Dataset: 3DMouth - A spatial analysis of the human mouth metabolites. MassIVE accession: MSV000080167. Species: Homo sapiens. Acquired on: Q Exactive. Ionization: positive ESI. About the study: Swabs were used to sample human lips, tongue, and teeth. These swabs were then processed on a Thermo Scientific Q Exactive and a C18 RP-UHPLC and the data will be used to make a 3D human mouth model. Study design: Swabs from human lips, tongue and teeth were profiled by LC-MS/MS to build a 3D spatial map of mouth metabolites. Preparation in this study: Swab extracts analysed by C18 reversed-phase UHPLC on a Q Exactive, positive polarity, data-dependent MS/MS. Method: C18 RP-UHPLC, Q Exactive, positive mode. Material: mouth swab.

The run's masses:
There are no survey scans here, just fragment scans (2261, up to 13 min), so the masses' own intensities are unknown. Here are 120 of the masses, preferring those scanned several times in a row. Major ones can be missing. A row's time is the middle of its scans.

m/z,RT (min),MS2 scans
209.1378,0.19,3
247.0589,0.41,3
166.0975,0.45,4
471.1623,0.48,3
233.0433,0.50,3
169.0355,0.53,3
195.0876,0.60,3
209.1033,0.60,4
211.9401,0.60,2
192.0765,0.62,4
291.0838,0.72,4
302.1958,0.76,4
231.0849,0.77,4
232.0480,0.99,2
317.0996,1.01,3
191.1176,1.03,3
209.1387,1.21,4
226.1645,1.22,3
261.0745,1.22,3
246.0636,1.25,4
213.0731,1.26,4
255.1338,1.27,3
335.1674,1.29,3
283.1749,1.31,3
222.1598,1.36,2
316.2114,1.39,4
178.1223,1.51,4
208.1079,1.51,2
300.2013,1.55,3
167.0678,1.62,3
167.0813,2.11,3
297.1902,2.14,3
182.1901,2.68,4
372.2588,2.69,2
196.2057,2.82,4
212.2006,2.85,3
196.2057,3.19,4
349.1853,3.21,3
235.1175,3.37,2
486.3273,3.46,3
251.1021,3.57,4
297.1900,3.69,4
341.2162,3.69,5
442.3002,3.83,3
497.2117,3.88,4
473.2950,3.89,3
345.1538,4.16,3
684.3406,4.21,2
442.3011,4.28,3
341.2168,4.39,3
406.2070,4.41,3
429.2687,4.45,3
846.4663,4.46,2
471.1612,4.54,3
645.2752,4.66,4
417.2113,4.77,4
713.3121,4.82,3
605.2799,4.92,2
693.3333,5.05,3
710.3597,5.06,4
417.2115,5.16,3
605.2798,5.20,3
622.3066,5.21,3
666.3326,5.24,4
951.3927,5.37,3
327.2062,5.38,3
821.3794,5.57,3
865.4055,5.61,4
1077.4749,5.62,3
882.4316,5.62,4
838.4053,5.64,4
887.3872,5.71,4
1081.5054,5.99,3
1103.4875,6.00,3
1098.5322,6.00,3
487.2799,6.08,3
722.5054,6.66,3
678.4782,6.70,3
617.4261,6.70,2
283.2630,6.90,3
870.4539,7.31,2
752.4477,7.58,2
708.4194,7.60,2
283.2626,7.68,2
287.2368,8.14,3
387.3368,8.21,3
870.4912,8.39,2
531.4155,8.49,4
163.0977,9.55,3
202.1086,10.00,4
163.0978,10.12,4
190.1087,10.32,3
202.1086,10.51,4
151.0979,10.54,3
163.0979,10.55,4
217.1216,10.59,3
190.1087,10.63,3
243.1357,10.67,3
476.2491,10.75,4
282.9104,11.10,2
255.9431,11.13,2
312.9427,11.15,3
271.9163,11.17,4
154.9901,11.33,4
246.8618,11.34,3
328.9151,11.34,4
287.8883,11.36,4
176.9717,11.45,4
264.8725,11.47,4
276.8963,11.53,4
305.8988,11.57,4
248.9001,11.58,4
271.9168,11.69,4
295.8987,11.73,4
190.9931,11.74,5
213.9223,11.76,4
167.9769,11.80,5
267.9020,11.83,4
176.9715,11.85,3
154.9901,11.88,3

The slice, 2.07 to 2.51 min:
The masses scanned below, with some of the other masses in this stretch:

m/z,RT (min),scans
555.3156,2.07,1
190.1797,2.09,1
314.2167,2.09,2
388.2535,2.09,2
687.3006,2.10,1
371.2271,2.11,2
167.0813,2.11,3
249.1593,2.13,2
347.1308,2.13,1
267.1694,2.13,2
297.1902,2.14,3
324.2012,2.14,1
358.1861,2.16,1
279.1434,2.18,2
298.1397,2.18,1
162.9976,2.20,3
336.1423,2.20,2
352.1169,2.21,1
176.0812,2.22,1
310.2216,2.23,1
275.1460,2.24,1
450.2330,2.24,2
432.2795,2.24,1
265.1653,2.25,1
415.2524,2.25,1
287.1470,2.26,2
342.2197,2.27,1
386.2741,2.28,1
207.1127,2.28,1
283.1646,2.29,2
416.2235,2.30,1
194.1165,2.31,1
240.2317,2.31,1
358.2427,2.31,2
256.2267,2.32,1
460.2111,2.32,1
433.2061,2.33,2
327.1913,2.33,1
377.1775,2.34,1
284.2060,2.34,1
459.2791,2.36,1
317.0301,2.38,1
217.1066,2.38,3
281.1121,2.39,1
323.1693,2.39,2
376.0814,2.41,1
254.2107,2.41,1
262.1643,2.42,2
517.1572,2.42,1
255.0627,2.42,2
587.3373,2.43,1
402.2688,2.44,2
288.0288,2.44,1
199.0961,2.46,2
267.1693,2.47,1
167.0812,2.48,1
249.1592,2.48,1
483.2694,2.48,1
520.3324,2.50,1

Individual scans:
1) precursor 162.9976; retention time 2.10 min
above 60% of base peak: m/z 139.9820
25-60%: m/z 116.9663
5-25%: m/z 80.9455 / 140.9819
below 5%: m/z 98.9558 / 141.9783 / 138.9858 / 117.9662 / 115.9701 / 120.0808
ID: Reads as inorganic or metal-containing ion. Confidence 0.80.

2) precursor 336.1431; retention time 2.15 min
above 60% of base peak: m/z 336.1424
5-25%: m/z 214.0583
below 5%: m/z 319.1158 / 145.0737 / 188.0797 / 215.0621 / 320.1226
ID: C16H19N5NaO2+; most likely C16H19N5O2 as [M+Na]+. No structure assigned. Confidence 0.82.
Annotated peaks: 145.0737 C7H10N2Na+ (C9H9N3O2 lost); 188.0797 C8H11N3NaO+ (C8H8N2O lost); 214.0583 C9H9N3NaO2+ (C7H10N2 lost); 319.1158 C16H16N4NaO2+ (NH3 lost); 336.1424 precursor

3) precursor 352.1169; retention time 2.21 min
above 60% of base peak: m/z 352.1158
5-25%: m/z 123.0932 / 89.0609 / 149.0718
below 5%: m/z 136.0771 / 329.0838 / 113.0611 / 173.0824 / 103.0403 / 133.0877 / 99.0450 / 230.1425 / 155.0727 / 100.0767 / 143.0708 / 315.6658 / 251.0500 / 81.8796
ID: Elutes with scan 2, and together they fit one molecule, C16H19N5O2, as [M+Na]+ there and [M+K]+ here. Without that clue: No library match. Formula: undetermined. By mass alone: 143.0708 C7H11O3+, 100.0767 C5H10NO+, 99.0450 C5H7O2+.

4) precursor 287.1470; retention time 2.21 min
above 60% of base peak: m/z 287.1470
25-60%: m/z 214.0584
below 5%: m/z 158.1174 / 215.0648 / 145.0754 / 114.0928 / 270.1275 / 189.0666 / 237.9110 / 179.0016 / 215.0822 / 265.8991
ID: Best ion formula, uncertain: C13H20N4NaO2+. Another ion of the same compound would help confirm this. Confidence 0.76.
Annotated peaks: 145.0754 C9H9N2+ (C4H11N2NaO2 lost); 158.1174 C8H16NO2+ (C5H4N3Na lost); 189.0666 C10H9N2O2+; 214.0584 C9H9N3NaO2+ (C4H11N lost); 287.1470 precursor

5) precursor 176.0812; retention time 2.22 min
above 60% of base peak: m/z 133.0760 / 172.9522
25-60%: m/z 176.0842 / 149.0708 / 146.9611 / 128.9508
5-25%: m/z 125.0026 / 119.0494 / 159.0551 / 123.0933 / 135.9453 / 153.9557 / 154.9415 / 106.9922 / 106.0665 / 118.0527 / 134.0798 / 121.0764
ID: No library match. Formula: undetermined. Mass differences fit NH3 to 159.0551, HCN to 149.0708. By mass alone: 121.0764 C7H9N2+.

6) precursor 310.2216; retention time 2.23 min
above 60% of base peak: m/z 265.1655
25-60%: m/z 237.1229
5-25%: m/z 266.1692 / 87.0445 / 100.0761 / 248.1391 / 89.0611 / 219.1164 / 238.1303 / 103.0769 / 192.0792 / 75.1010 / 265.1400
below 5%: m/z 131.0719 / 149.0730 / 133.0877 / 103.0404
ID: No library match. Tentative formulas, best first: C14H32NO6+ 0.19. Mass differences fit C2H7N to 265.1655. By mass alone: 100.0761 C5H10NO+, 87.0445 C4H7O2+.

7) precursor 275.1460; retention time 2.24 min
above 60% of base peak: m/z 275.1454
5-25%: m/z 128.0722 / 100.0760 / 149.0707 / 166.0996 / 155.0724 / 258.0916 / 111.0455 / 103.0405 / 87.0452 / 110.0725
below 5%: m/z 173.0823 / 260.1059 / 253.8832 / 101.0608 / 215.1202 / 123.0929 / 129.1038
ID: Ion formula C11H24NaO6+; adduct and structure open. Another ion of the same compound would help confirm this.

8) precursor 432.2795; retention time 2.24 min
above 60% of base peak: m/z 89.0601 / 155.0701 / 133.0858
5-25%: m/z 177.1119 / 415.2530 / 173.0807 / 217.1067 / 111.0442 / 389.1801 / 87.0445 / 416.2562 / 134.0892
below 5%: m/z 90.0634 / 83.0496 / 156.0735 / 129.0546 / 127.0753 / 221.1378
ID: Likely Nonaethylene glycol, OCCOCCOCCOCCOCCOCCOCCOCCOCCO (C18H38O10, [M+NH4]+). Confidence 0.83.
Annotated peaks: 83.0496 C5H7O+; 87.0445 C4H7O2+; 89.0601 C4H9O2+ (*CCOCCO); 111.0442 C6H7O2+; 173.0807 C8H13O4+; 177.1119 C8H17O4+ (*CCOCCOCCOCCO); 217.1067 C10H17O5+; 415.2530 C18H39O10+ (NH3 lost)
Chance of each structure for C18H38O10 [M+NH4]+: Nonaethylene glycol, OCCOCCOCCOCCOCCOCCOCCOCCOCCO, p=0.83; not listed, p=0.17

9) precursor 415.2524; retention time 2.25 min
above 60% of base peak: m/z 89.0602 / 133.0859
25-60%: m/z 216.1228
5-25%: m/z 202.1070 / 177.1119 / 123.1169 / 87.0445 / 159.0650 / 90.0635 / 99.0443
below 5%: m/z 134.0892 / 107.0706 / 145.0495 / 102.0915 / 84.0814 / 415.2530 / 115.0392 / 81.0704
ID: Comes out with scan 8, and together they fit one molecule, C18H38O10, as [M+NH4]+ there and [M+H]+ here. Likely Nonaethylene glycol, OCCOCCOCCOCCOCCOCCOCCOCCOCCO (C18H38O10, [M+H]+). Confidence 0.86.
Annotated peaks: 87.0445 C4H7O2+; 89.0602 C4H9O2+ (*CCOCCO); 99.0443 C5H7O2+; 123.1169 C9H15+; 159.0650 C7H11O4+; 177.1119 C8H17O4+ (*CCOCCOCCOCCO); 415.2530 precursor
Chance of each structure for C18H38O10 [M+H]+: Nonaethylene glycol, OCCOCCOCCOCCOCCOCCOCCOCCOCCO, p=0.86; not listed, p=0.14

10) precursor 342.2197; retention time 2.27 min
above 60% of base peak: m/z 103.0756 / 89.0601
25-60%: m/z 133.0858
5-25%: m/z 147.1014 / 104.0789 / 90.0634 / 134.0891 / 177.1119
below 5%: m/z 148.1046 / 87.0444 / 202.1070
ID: Tentatively COCCOCCOCCOCCOCCOCCOCCO (C15H32O8, [M+H]+). Confidence 0.64. Likely class: Organooxygen compounds. The selected precursor is its M+1 isotope peak.

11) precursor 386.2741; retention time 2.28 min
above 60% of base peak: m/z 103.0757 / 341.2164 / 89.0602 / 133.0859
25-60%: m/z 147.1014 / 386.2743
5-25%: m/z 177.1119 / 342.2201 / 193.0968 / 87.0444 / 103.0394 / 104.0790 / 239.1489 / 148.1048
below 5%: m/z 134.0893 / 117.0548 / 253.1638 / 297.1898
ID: Best ion formula, uncertain: C17H40NO8+. Confidence 0.59.
Annotated peaks: 87.0444 C4H7O2+; 89.0602 C4H9O2+; 103.0394 C4H7O3+; 103.0757 C5H11O2+; 117.0548 C5H9O3+; 147.1014 C7H15O3+; 177.1119 C8H17O4+; 239.1489 C10H23O6+ (C7H17NO2 lost); 341.2164 C15H33O8+ (C2H7N lost); 386.2743 precursor

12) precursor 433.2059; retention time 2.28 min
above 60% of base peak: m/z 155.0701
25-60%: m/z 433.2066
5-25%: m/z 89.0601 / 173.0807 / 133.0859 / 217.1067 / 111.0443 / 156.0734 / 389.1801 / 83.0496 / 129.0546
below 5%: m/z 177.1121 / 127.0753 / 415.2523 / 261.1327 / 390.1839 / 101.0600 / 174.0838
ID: Tentatively 1,4,7,14,17,20-hexaoxacyclohexacosane-8,13,21,26-tetrone, O=C1CCCCC(=O)OCCOCCOC(=O)CCCCC(=O)OCCOCCO1 or a related isomer (C20H32O10, [M+H]+). Confidence 0.50.
Annotated peaks: 83.0496 C5H7O+; 89.0601 C4H9O2+; 111.0443 C6H7O2+; 127.0753 C7H11O2+; 129.0546 C6H9O3+; 173.0807 C8H13O4+; 177.1121 C8H17O4+; 217.1067 C10H17O5+; 389.1801 C18H29O9+ (C2H4O lost); 433.2066 precursor
Chance of each structure for C20H32O10 [M+H]+: 1,4,7,14,17,20-hexaoxacyclohexacosane-8,13,21,26-tetrone, O=C1CCCCC(=O)OCCOCCOC(=O)CCCCC(=O)OCCOCCO1, p=0.33; not listed, p=0.67

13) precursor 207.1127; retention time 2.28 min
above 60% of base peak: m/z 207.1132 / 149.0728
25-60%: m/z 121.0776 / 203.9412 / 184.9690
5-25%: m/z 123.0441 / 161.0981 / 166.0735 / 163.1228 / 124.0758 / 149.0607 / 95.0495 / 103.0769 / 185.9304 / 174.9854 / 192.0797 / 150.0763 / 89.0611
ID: Ion formula C11H15N2O2+; adduct and structure open. A better scan would help confirm this. Much of the strong signal is not assigned to this ion.

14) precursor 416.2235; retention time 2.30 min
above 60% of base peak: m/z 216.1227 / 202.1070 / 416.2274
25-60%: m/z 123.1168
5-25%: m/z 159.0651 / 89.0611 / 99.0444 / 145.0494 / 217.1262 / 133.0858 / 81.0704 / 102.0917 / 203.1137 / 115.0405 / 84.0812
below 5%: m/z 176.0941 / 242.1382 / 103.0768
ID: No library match. Formula: undetermined. By mass alone: 123.1168 C9H15+, 102.0917 C5H12NO+, 99.0444 C5H7O2+, 84.0812 C5H10N+, 81.0704 C6H9+.

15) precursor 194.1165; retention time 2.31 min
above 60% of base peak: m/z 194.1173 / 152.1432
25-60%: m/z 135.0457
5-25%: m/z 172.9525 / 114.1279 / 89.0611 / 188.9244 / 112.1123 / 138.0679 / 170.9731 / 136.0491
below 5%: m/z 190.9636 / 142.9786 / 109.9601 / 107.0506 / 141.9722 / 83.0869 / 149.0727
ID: Best ion formula, uncertain: C11H16NO2+.

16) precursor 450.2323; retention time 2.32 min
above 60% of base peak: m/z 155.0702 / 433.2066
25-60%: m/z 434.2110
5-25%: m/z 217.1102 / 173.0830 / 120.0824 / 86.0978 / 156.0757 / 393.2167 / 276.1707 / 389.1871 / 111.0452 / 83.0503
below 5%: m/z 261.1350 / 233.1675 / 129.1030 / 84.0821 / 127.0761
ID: Ion formula C20H36NO10+; adduct and structure open. A better scan would help confirm this. Confidence 0.96.
Annotated peaks: 83.0503 C5H7O+; 111.0452 C6H7O2+; 173.0830 C11H11NO+•; 217.1102 C13H15NO2+•; 261.1350 C12H21O6+ (C8H15NO4 lost); 433.2066 C20H33O10+ (NH3 lost)

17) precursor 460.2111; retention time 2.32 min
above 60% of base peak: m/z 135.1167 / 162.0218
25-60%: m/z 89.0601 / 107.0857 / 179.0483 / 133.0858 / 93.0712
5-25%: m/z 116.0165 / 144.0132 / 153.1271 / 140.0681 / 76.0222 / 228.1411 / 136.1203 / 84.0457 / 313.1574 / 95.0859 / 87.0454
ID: C20H34N3O7S+; most likely C20H33N3O7S as [M+H]+. No structure assigned. Confidence 0.75.
Annotated peaks: 76.0222 C2H6NS+; 89.0601 C4H9O2+; 95.0859 C7H11+; 107.0857 C8H11+; 116.0165 C4H6NOS+; 135.1167 C10H15+; 153.1271 C10H17O+; 162.0218 C5H8NO3S+; 179.0483 C5H11N2O3S+; 228.1411 C12H22NOS+; 313.1574 C15H25N2O3S+ (C5H9NO4 lost)

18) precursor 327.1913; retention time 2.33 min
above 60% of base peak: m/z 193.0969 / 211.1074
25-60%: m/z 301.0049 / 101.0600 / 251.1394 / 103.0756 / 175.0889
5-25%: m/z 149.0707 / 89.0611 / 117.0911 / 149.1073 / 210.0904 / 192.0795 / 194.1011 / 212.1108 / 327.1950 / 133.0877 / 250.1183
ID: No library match. Formula: undetermined. By mass alone: 149.1073 C9H13N2+, 101.0600 C5H9O2+.

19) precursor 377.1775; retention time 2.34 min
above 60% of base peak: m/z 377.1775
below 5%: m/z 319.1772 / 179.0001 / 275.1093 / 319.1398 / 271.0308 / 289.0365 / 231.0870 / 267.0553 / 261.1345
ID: Best ion formula, uncertain: C15H30NaO9+. Another ion of the same compound would help confirm this.

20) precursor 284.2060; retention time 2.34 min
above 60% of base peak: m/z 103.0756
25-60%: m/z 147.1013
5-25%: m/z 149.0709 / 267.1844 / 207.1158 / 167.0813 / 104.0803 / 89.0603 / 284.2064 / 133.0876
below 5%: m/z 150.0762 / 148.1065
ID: Likely 2,5,8,11,14,17-Hexaoxaoctadecane, COCCOCCOCCOCCOCCOC (C12H26O6, [M+NH4]+). Confidence 0.81.
Annotated peaks: 89.0603 C4H9O2+ (*COCCOC); 103.0756 C5H11O2+ (*CCOCCOC); 147.1013 C7H15O3+ (*CCOCCOCCOC); 284.2064 precursor
Chance of each structure for C12H26O6 [M+NH4]+: 2,5,8,11,14,17-Hexaoxaoctadecane, COCCOCCOCCOCCOCCOC, p=0.81; not listed, p=0.19

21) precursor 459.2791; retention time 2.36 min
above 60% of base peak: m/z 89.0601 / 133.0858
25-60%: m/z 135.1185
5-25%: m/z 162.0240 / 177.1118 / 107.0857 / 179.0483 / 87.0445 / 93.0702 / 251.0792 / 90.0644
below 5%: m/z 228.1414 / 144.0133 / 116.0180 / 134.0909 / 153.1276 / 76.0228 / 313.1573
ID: Tentatively decaethylene glycol, OCCOCCOCCOCCOCCOCCOCCOCCOCCOCCO (C20H42O11, [M+H]+). Confidence 0.69.
Annotated peaks: 87.0445 C4H7O2+; 89.0601 C4H9O2+; 93.0702 C7H9+; 107.0857 C8H11+; 177.1118 C8H17O4+
Chance of each structure for C20H42O11 [M+H]+: decaethylene glycol, OCCOCCOCCOCCOCCOCCOCCOCCOCCOCCO, p=0.69; not listed, p=0.31

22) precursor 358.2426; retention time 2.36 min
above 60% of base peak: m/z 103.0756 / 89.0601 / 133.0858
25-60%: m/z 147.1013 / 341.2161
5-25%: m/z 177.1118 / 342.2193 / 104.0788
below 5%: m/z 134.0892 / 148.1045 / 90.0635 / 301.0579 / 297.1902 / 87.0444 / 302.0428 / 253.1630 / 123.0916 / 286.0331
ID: Likely COCCOCCOCCOCCOCCOCCOCCO (C15H32O8, [M+NH4]+). Confidence 0.76.
Annotated peaks: 89.0601 C4H9O2+; 103.0756 C5H11O2+ (*CCOCCOC); 147.1013 C7H15O3+ (*CCOCCOCCOC); 177.1118 C8H17O4+; 341.2161 C15H33O8+ (NH3 lost)
Chance of each structure for C15H32O8 [M+NH4]+: COCCOCCOCCOCCOCCOCCOCCO, p=0.76; not listed, p=0.24

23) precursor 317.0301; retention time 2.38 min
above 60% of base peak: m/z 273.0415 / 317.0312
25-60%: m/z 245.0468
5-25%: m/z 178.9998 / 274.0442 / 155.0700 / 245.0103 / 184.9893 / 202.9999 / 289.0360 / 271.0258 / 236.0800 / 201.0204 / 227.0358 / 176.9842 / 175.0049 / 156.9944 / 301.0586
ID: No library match. Formula: undetermined. Mass differences fit CO to 289.0360, CO2 to 273.0415, CH2O2 to 271.0258, C5H8O4 to 184.9893.

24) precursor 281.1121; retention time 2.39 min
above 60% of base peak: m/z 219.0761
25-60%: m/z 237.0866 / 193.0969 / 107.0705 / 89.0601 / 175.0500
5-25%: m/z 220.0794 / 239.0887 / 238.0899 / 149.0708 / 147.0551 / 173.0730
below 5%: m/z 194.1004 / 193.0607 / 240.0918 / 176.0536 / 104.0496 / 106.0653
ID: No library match. Tentative formulas, best first: C13H17N2O5+ 0.16. By mass alone: 107.0705 C4H11O3+, 89.0601 C4H9O2+. Possible markers: 89.0601 (polyethylene glycol unit).

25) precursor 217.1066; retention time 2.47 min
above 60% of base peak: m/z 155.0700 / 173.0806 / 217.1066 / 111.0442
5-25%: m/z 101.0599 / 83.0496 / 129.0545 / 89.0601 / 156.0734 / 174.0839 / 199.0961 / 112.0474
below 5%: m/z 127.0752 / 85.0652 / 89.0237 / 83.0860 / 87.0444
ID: Ion formula C10H17O5+; adduct and structure open. Confidence 0.99.
Annotated peaks: 83.0496 C5H7O+ (C5H10O4 lost); 89.0601 C4H9O2+ (C6H8O3 lost); 101.0599 C5H9O2+ (C5H8O3 lost); 111.0442 C6H7O2+ (C4H10O3 lost); 127.0752 C7H11O2+ (C3H6O3 lost); 129.0545 C6H9O3+ (C4H8O2 lost); 173.0806 C8H13O4+ (C2H4O lost); 199.0961 C10H15O4+ (H2O lost); 217.1066 precursor

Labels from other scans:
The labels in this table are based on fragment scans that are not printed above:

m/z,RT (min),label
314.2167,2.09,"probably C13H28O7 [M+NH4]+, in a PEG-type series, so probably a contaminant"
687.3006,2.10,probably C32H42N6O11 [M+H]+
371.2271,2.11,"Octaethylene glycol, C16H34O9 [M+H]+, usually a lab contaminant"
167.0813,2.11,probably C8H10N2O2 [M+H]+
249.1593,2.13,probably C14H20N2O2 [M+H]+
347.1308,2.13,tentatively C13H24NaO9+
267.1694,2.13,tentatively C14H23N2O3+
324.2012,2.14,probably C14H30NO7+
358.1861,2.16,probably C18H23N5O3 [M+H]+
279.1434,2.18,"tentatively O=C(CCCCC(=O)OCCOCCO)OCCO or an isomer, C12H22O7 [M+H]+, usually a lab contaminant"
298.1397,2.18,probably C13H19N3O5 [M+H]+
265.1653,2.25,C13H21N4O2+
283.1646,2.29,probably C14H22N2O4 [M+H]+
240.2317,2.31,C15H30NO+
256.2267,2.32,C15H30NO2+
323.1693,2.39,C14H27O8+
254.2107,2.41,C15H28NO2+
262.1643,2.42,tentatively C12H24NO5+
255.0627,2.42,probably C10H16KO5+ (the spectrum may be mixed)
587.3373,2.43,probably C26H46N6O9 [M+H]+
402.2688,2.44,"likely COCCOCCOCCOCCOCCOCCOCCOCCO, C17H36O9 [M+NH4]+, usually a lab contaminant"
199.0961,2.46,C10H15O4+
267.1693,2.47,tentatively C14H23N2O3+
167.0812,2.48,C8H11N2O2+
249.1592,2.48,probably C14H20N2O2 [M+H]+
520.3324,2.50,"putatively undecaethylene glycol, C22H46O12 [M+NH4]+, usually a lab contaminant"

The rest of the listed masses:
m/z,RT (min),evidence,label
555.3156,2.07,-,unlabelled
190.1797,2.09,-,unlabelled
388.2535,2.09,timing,"probably [M+NH4]+ of the molecule that gives 371.2271 (Octaethylene glycol), usually a lab contaminant"
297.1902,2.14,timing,"probably [M+H]+ of the molecule that gives 314.2167 (C13H28O7), in a PEG-type series, so probably a contaminant"
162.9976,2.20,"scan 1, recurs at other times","probably an inorganic or metal-containing ion (perhaps background, or a peak's tail)"
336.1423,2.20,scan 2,probably C16H19N5O2 [M+Na]+
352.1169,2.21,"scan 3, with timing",probably [M+K]+ of the molecule that gives 336.1423 (C16H19N5O2)
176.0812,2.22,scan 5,unlabelled
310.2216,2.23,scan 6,unlabelled
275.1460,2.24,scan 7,probably C11H24NaO6+
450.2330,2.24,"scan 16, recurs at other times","probably C20H36NO10+ (perhaps background, or a peak's tail)"
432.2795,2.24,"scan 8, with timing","probably [M+NH4]+ of the molecule that gives 415.2524 (likely Nonaethylene glycol), usually a lab contaminant"
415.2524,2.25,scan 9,"likely Nonaethylene glycol, C18H38O10 [M+H]+, usually a lab contaminant"
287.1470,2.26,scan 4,tentatively C13H20N4NaO2+
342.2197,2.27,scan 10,perhaps an isotope peak of C15H33O8+
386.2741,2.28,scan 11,"tentatively C17H40NO8+, in a PEG-type series, so probably a contaminant"
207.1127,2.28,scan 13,probably C11H15N2O2+ (the spectrum may be mixed)
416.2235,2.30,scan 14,unlabelled
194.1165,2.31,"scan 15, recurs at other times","tentatively C11H16NO2+ (perhaps background, or a peak's tail)"
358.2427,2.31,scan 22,"likely COCCOCCOCCOCCOCCOCCOCCO, C15H32O8 [M+NH4]+, usually a lab contaminant"
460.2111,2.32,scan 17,probably C20H33N3O7S [M+H]+
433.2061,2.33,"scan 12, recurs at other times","tentatively 1,4,7,14,17,20-hexaoxacyclohexacosane-8,13,21,26-tetrone or an isomer, C20H32O10 [M+H]+, usually a lab contaminant (perhaps background, or a peak's tail)"
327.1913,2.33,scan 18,unlabelled
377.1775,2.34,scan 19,tentatively C15H30NaO9+
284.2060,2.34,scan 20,"likely 2,5,8,11,14,17-Hexaoxaoctadecane, C12H26O6 [M+NH4]+, usually a lab contaminant"
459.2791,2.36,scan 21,"tentatively decaethylene glycol, C20H42O11 [M+H]+, usually a lab contaminant"
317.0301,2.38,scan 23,unlabelled
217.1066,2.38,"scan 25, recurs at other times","C10H17O5+ (perhaps background, or a peak's tail)"
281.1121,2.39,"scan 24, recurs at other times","unlabelled (perhaps background, or a peak's tail)"
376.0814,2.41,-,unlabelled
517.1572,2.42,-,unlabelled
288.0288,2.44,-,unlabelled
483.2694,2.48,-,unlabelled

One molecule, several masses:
- At 2.09 min, 2 masses probably come from one molecule, C13H28O7, in a PEG-type series, so probably a contaminant: 314.2167 [M+NH4]+ and 297.1902 [M+H]+.
- At 2.11 min, 2 masses probably come from one molecule, Octaethylene glycol (C16H34O9), usually a lab contaminant: 371.2271 [M+H]+ and 388.2535 [M+NH4]+.
- At 2.20 min, 2 masses probably come from one molecule, C16H19N5O2: 336.1423 [M+Na]+ and 352.1169 [M+K]+.
- At 2.25 min, 2 masses probably come from one molecule, likely Nonaethylene glycol (C18H38O10), usually a lab contaminant: 415.2524 [M+H]+ and 432.2795 [M+NH4]+.